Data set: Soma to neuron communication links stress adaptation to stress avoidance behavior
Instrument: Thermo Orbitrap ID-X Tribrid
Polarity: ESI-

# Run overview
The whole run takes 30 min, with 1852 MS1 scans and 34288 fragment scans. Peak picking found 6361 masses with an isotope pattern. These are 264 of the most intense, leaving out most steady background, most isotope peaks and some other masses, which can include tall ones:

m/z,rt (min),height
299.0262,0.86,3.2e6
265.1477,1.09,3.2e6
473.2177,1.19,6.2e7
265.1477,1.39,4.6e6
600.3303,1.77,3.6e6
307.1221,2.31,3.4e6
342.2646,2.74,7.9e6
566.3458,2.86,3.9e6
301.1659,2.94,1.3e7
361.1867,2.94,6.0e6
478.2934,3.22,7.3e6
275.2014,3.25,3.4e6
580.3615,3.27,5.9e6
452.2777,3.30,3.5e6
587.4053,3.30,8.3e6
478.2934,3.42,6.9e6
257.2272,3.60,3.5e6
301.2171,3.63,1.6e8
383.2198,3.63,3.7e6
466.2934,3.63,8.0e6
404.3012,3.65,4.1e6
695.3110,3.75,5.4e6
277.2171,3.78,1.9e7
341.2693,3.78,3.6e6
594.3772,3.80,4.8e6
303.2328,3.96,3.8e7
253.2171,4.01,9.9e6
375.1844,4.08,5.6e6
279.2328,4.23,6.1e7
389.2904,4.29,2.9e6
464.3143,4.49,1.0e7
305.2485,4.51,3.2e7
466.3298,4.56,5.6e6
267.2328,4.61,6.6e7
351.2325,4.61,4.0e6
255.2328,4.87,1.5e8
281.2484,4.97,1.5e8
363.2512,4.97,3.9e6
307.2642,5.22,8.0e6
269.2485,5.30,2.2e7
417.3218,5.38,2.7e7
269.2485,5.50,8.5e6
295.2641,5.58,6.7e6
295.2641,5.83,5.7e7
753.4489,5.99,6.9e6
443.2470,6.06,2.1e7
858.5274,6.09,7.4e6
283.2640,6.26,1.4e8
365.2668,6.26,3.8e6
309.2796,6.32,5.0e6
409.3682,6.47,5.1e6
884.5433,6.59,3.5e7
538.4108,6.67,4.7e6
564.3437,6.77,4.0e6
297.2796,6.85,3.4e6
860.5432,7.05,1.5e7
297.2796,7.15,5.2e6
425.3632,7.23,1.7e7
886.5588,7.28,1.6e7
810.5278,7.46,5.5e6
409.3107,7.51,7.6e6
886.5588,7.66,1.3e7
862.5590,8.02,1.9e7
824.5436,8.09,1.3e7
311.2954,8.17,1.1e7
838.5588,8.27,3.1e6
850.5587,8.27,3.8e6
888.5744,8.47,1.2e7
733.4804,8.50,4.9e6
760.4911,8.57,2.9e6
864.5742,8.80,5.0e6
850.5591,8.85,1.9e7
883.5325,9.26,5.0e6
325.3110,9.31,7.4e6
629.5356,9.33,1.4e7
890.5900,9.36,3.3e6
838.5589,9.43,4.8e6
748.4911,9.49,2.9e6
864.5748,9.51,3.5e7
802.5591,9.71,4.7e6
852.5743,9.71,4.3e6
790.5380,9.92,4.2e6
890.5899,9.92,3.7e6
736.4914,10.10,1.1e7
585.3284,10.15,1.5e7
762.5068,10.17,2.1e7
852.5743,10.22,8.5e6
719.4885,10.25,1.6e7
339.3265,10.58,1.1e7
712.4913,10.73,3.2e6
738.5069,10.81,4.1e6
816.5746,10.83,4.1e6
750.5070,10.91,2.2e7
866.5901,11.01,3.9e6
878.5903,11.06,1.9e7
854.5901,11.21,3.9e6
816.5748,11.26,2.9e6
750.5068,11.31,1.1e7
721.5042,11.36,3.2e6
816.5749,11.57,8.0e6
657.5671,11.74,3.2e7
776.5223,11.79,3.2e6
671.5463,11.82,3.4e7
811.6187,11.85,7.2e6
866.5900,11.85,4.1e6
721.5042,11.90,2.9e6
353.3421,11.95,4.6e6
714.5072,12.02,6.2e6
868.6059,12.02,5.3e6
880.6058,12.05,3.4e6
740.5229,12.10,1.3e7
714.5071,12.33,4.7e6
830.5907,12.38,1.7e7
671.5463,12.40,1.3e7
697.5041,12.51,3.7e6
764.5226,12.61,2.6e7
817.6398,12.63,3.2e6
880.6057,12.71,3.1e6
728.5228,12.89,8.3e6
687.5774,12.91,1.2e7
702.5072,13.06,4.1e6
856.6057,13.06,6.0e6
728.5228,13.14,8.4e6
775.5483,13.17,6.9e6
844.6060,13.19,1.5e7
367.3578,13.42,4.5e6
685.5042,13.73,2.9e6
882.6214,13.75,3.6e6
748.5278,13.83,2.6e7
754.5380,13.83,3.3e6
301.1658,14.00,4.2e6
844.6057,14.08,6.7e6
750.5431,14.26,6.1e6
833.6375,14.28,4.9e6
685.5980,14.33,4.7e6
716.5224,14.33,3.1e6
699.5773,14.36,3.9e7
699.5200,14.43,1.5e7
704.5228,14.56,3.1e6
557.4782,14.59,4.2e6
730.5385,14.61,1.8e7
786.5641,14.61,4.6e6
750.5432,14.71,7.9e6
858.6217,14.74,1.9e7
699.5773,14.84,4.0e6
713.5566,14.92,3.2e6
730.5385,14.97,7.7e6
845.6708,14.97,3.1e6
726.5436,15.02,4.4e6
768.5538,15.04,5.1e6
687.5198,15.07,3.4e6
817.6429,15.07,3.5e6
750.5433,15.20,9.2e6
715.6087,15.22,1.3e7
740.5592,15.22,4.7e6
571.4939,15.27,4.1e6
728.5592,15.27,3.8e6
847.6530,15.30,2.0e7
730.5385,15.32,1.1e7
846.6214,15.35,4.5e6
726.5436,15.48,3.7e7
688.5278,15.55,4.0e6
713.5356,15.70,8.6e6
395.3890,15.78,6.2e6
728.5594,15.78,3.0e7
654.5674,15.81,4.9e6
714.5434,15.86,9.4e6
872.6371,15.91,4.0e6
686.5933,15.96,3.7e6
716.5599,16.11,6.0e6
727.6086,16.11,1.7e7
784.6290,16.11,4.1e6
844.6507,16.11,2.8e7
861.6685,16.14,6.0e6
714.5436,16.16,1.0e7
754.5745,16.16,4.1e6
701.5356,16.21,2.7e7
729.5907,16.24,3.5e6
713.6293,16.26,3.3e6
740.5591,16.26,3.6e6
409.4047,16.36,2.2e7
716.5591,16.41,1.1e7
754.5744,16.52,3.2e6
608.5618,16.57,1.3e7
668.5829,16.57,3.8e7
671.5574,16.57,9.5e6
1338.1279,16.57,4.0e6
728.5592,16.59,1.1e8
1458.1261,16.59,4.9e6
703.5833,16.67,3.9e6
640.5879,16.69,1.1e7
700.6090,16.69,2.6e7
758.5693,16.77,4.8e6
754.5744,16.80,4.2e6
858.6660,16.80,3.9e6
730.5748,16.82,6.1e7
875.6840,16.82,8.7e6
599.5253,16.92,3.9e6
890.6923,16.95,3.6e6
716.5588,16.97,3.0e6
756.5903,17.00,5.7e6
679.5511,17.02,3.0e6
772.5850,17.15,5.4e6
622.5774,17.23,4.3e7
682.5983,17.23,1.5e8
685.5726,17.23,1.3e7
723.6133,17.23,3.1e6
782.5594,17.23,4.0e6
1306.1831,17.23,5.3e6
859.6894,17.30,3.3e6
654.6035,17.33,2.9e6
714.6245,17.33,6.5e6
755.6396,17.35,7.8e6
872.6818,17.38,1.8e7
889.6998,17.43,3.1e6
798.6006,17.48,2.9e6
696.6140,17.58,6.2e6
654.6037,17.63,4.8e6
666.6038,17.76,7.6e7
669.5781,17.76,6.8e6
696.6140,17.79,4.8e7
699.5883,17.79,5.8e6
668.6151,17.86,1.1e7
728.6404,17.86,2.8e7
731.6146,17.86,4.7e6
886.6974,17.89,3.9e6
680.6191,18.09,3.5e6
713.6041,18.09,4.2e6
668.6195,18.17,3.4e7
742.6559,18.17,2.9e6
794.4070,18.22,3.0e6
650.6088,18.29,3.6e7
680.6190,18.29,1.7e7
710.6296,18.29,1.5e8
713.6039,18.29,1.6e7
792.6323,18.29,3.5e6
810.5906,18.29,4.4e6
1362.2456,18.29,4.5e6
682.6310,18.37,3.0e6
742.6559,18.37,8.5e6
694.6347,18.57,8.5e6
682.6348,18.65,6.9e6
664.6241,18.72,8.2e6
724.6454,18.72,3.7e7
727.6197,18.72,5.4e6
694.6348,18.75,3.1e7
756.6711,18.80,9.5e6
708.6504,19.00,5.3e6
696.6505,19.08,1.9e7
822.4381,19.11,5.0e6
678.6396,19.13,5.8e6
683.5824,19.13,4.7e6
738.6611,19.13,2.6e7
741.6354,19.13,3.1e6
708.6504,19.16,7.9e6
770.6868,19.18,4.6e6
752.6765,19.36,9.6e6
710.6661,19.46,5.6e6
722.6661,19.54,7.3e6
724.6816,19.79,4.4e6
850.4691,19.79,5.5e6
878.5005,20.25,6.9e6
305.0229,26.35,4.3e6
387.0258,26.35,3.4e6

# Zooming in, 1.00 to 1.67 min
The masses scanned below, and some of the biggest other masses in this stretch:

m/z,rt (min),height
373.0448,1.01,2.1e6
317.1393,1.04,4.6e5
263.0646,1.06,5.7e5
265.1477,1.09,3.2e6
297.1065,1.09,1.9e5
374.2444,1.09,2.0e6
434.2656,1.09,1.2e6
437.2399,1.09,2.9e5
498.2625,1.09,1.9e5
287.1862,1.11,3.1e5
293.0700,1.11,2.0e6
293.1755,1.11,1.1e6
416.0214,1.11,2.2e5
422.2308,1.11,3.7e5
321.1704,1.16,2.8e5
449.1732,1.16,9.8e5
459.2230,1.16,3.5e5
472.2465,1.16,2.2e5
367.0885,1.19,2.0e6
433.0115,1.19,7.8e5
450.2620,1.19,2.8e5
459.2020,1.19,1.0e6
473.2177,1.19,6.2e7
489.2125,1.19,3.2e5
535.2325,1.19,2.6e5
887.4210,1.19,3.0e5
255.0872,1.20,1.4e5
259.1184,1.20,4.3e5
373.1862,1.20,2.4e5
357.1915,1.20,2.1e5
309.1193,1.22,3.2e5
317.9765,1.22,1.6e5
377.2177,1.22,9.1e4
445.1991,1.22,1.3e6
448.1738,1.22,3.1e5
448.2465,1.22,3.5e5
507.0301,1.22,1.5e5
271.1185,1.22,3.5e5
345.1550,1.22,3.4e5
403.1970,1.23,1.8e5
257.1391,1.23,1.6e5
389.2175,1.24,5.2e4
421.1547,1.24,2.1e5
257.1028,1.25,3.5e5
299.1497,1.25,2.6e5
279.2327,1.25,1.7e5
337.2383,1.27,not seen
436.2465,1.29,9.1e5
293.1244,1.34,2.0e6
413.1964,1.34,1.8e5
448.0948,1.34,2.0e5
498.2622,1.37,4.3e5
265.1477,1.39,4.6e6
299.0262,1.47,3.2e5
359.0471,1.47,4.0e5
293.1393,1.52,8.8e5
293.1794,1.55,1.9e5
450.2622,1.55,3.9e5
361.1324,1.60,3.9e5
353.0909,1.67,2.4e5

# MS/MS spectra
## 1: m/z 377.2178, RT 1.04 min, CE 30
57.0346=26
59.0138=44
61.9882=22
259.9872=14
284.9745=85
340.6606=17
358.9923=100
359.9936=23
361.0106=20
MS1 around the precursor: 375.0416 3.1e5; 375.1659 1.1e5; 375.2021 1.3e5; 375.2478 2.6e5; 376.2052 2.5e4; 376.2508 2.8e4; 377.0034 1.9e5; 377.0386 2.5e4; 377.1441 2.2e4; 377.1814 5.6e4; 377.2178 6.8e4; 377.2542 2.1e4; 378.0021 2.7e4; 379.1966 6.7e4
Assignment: Tentative composition C18H33O8-. Another ion of the same compound would help confirm this. Much of the strong signal is not assigned to this ion. The spectrum may be mixed.

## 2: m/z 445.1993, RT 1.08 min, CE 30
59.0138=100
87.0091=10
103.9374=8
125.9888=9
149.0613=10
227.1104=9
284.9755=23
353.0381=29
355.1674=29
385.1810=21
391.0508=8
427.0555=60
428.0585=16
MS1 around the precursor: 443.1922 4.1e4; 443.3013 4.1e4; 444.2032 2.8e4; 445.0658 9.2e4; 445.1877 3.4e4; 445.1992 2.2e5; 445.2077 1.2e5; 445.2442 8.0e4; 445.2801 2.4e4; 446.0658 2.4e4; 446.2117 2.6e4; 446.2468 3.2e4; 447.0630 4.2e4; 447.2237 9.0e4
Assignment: Not annotated. The spectrum may be mixed.

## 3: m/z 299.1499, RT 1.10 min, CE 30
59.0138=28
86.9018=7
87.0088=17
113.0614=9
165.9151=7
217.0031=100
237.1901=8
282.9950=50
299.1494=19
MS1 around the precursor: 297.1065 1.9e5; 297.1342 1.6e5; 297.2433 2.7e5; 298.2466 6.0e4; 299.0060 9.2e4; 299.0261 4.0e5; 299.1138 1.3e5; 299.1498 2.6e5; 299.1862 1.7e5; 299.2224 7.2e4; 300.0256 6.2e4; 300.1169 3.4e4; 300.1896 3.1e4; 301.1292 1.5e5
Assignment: Tentative composition C15H23O6-. Another ion of the same compound would help confirm this. The spectrum may be mixed.

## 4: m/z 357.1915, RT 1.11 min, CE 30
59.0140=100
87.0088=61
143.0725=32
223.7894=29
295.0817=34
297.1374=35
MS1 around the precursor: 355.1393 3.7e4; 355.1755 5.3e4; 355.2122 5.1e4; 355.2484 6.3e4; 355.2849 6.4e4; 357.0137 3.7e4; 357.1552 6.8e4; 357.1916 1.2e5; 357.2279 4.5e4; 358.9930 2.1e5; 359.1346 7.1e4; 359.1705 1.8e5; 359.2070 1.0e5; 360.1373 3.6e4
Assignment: The ion is C18H29O7-. This scan alone may not settle the call. Estimated probability 0.97. The spectrum may be mixed.
Peak assignments:
59.0140: C2H3O2-
87.0088: C3H3O3-

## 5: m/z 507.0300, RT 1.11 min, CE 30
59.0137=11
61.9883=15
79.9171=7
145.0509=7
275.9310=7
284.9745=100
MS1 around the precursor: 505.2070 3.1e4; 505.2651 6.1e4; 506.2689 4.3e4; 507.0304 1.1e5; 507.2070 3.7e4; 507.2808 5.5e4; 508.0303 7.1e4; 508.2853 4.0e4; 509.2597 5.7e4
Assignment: Unknown. The spectrum may be mixed.

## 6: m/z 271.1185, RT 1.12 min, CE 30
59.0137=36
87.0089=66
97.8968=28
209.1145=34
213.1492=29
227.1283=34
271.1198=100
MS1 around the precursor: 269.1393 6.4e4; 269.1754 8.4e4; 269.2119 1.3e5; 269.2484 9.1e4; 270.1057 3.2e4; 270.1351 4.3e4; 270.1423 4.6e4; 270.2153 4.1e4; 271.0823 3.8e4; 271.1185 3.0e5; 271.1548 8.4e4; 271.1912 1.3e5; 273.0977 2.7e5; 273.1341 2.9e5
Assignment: Tentative composition C13H19O6-. Estimated probability 0.68.
Peak assignments:
59.0137: C2H3O2-
87.0089: C3H3O3-
227.1283: C12H19O4- (CO2 lost)
271.1198: precursor

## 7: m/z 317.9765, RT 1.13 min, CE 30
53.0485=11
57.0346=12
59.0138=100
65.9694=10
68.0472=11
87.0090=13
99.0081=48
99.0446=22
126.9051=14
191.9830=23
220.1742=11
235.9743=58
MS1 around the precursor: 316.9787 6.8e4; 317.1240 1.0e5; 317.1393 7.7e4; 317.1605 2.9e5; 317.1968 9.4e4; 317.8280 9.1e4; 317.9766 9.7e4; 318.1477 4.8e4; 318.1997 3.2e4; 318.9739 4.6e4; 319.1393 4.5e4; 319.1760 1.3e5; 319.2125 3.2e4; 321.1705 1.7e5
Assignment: Likely salt cluster ion: C6H11NO8PNaK-. Estimated probability 0.84. The spectrum may be mixed.

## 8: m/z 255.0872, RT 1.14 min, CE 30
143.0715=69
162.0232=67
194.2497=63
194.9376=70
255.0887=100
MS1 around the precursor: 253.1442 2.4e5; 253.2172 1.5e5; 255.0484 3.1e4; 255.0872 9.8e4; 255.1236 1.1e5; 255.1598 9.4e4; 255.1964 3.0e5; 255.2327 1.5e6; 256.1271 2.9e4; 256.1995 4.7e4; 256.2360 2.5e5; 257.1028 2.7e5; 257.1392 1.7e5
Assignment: The ion is C12H15O6-. This scan alone may not settle the call. The spectrum may be mixed.

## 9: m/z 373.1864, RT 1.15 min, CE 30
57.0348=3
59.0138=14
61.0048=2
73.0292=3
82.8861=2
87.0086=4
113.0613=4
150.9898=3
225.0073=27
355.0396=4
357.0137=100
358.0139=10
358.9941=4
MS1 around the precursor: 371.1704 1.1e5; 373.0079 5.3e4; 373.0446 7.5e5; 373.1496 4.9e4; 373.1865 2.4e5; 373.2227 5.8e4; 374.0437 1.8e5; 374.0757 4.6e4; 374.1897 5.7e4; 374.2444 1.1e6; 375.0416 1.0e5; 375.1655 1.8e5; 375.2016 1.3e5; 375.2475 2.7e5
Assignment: The ion is C18H29O8-. This scan alone may not settle the call. Much of the strong signal is not assigned to this ion. The spectrum may be mixed.

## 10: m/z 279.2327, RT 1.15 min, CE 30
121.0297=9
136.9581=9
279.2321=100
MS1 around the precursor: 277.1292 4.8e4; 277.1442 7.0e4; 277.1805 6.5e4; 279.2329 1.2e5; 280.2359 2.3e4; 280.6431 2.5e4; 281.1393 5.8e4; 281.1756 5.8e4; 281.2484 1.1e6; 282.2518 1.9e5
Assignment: Tentative composition C18H31O2-. This scan alone may not settle the call.

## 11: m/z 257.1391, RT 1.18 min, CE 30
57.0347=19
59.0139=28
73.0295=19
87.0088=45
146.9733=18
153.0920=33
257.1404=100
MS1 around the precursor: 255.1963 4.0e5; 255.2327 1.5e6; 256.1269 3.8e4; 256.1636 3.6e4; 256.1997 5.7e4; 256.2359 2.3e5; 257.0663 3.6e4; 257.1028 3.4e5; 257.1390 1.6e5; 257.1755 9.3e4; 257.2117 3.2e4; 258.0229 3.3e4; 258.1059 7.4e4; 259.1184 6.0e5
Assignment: The ion is C13H21O5-. Estimated probability 0.99.
Peak assignments:
57.0347: C3H5O-
59.0139: C2H3O2-
73.0295: C3H5O2-
87.0088: C3H3O3-
153.0920: C9H13O2-
257.1404: precursor

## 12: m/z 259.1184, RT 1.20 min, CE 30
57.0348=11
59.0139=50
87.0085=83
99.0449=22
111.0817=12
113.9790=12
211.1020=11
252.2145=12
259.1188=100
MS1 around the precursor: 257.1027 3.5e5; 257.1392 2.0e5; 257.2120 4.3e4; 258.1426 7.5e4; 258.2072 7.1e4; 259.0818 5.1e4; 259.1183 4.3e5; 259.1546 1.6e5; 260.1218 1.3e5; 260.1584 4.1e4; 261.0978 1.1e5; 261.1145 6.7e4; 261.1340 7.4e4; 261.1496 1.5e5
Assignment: The ion is C12H19O6-. Estimated probability 1.00.
Peak assignments:
57.0348: C3H5O-
59.0139: C2H3O2-
87.0085: C3H3O3-
99.0449: C5H7O2-
111.0817: C7H11O-
259.1188: precursor

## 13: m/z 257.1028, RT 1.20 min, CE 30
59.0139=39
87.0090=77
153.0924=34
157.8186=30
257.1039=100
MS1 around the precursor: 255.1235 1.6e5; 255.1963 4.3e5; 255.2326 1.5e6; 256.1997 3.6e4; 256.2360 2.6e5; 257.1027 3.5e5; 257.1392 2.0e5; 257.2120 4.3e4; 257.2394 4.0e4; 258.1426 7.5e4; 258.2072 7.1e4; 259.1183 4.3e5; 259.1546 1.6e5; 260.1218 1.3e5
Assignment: The ion is C12H17O6-. Estimated probability 0.94.
Peak assignments:
59.0139: C2H3O2-
87.0090: C3H3O3-
153.0924: C9H13O2-
257.1039: precursor

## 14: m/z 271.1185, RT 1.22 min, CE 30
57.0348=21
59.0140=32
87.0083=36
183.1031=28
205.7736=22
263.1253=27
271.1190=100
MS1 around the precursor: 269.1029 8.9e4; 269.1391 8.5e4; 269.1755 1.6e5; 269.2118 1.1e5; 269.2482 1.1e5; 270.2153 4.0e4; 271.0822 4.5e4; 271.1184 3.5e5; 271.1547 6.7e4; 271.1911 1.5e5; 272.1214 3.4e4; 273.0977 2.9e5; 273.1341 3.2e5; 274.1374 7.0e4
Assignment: The ion is C13H19O6-. Estimated probability 0.98.
Peak assignments:
57.0348: C3H5O-
59.0140: C2H3O2-
87.0083: C3H3O3-
183.1031: C10H15O3- (C3H4O3 lost)
271.1190: precursor

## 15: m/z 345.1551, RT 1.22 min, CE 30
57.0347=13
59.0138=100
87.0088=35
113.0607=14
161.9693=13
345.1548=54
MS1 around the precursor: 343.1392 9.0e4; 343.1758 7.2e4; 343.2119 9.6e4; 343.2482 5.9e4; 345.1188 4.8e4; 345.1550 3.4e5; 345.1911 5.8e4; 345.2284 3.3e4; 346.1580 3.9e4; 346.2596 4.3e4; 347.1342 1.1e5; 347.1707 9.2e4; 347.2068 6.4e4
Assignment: The ion is C16H25O8-. Estimated probability 0.97.
Peak assignments:
57.0347: C3H5O-
59.0138: C2H3O2-
87.0088: C3H3O3-
113.0607: C6H9O2-
345.1548: precursor

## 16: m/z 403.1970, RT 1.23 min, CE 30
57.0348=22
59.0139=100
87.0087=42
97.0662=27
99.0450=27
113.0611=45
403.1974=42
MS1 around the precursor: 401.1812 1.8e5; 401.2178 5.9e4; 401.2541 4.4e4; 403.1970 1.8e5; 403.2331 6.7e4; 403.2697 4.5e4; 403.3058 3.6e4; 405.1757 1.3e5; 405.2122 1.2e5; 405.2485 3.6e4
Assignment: The ion is C19H31O9-. Estimated probability 1.00.
Peak assignments:
57.0348: C3H5O-
59.0139: C2H3O2-
87.0087: C3H3O3-
97.0662: C6H9O-
99.0450: C5H7O2-
113.0611: C6H9O2-
403.1974: precursor

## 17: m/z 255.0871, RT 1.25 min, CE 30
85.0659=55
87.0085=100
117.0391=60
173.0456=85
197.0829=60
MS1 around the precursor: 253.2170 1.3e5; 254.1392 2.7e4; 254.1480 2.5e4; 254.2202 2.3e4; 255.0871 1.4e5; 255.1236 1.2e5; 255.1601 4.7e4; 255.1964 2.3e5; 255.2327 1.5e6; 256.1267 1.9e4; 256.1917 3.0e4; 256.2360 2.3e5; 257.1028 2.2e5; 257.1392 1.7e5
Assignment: The ion is C12H15O6-. Estimated probability 0.96.
Peak assignments:
85.0659: C5H9O-
87.0085: C3H3O3-
173.0456: C7H9O5- (C5H6O lost)
197.0829: C10H13O4- (C2H2O2 lost)

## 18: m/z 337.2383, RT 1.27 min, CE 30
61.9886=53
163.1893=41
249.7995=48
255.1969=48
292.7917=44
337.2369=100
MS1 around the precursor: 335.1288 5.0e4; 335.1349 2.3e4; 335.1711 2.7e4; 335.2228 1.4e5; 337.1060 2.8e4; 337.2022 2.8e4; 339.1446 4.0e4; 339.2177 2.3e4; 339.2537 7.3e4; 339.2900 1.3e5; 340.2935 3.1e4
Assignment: Tentative composition C20H33O4-. Much of the strong signal is not assigned to this ion.

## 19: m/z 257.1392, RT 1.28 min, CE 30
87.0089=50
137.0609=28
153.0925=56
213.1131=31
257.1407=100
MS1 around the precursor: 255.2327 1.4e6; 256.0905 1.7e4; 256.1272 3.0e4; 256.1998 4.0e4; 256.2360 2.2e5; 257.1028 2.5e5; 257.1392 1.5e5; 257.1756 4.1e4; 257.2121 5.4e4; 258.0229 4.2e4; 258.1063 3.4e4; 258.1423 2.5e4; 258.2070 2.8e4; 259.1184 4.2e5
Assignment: The ion is C13H21O5-. Estimated probability 0.97.
Peak assignments:
87.0089: C3H3O3-
137.0609: C8H9O2-
153.0925: C9H13O2-
213.1131: C11H17O4- (C2H4O lost)
257.1407: precursor

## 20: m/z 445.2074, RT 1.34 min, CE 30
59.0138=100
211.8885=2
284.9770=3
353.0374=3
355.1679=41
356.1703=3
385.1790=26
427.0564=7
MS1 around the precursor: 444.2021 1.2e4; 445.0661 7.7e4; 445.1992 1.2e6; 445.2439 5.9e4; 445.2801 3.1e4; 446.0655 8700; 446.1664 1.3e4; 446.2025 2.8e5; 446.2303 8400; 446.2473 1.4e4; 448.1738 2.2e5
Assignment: Tentative composition C21H33O10-. Another ion of the same compound would help confirm this. Estimated probability 0.83. The spectrum may be mixed.
Peak assignments:
59.0138: C2H3O2-

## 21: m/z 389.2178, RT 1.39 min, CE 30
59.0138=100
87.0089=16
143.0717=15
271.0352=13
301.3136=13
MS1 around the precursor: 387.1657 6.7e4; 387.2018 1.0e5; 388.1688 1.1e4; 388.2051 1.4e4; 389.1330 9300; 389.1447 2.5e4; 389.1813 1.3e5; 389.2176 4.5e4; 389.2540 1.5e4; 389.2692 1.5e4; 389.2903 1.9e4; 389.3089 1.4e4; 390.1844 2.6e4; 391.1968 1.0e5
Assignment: Tentative composition C19H33O8-. Estimated probability 0.79. The spectrum may be mixed.
Peak assignments:
59.0138: C2H3O2-
87.0089: C3H3O3-
143.0717: C7H11O3-

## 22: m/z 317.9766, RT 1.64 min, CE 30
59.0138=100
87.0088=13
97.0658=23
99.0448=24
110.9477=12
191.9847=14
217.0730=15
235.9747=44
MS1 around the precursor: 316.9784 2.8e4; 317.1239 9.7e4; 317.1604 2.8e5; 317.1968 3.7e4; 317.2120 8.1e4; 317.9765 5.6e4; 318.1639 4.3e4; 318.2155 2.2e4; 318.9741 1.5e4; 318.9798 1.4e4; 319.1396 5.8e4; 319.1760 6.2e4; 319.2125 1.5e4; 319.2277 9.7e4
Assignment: Likely salt cluster ion: C6H11NO8PNaK-. This scan alone may not settle the call. Estimated probability 0.81. The spectrum may be mixed.

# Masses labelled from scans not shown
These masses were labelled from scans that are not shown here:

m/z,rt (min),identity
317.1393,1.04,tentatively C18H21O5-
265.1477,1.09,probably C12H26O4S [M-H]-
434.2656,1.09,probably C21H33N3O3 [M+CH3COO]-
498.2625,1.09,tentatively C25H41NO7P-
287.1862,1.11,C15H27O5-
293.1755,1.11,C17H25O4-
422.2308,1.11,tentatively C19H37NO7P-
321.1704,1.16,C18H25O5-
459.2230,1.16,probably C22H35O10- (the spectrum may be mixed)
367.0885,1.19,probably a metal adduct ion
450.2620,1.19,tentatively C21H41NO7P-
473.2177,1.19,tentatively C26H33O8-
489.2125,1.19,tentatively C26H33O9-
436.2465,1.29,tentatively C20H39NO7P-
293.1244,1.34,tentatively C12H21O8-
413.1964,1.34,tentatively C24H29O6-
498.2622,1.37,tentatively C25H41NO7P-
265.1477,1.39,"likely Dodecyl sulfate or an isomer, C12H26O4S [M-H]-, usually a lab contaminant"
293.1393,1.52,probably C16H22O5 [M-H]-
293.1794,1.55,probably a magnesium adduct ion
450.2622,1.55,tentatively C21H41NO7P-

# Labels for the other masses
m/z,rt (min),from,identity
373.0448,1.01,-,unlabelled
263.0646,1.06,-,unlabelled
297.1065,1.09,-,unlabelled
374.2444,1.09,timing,probably [M-H]- of the molecule that gives 434.2656 (C21H33N3O3)
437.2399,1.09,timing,probably [M+NO3]- of the molecule that gives 434.2656 (C21H33N3O3)
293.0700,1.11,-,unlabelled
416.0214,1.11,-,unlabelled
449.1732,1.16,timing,probably [M+Cl]- of the molecule that gives 473.2177 (tentatively C24H30O6)
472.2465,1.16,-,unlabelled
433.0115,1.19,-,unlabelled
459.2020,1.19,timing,probably [M+HCOO]- of the molecule that gives 473.2177 (tentatively C24H30O6)
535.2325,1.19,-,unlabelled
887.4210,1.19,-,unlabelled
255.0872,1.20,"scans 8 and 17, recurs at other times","probably C12H15O6- (the spectrum may be mixed) (perhaps background, or a peak's tail)"
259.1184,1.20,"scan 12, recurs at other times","C12H19O6- (perhaps background, or a peak's tail)"
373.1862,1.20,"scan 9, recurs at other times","probably C18H29O8- (the spectrum may be mixed) (perhaps background, or a peak's tail)"
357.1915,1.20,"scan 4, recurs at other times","probably C18H29O7- (the spectrum may be mixed) (perhaps background, or a peak's tail)"
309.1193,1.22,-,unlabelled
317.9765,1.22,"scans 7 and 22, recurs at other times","probably a salt cluster ion (perhaps background, or a peak's tail)"
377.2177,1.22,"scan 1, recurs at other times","tentatively C18H33O8- (the spectrum may be mixed) (perhaps background, or a peak's tail)"
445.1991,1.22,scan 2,unlabelled
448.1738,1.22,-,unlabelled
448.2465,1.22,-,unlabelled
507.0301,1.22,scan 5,unlabelled
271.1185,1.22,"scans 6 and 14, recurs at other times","tentatively C13H19O6- (perhaps background, or a peak's tail)"
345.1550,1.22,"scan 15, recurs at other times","C16H25O8- (perhaps background, or a peak's tail)"
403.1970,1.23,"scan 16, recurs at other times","C19H31O9- (perhaps background, or a peak's tail)"
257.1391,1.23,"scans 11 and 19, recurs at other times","C13H21O5- (perhaps background, or a peak's tail)"
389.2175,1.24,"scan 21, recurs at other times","tentatively C19H33O8- (the spectrum may be mixed) (perhaps background, or a peak's tail)"
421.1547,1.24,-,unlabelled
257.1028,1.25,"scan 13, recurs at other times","C12H17O6- (perhaps background, or a peak's tail)"
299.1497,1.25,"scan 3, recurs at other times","tentatively C15H23O6- (the spectrum may be mixed) (perhaps background, or a peak's tail)"
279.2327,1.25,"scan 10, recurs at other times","tentatively C18H31O2- (perhaps background, or a peak's tail)"
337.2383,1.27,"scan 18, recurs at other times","tentatively C20H33O4- (the spectrum may be mixed) (not in the survey scan, so doubtful) (perhaps background, or a peak's tail)"
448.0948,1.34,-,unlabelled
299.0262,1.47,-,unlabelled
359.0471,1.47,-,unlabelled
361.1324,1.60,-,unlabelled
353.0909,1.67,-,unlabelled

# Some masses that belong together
- At 1.09 min, 3 masses probably come from one molecule, C21H33N3O3: 434.2656 [M+CH3COO]-, 374.2444 [M-H]- and 437.2399 [M+NO3]-.
- At 1.19 min, 3 masses probably come from one molecule, C24H30O6: 473.2177 [M+CH3COO]-, 459.2020 [M+HCOO]- and 449.1732 [M+Cl]-.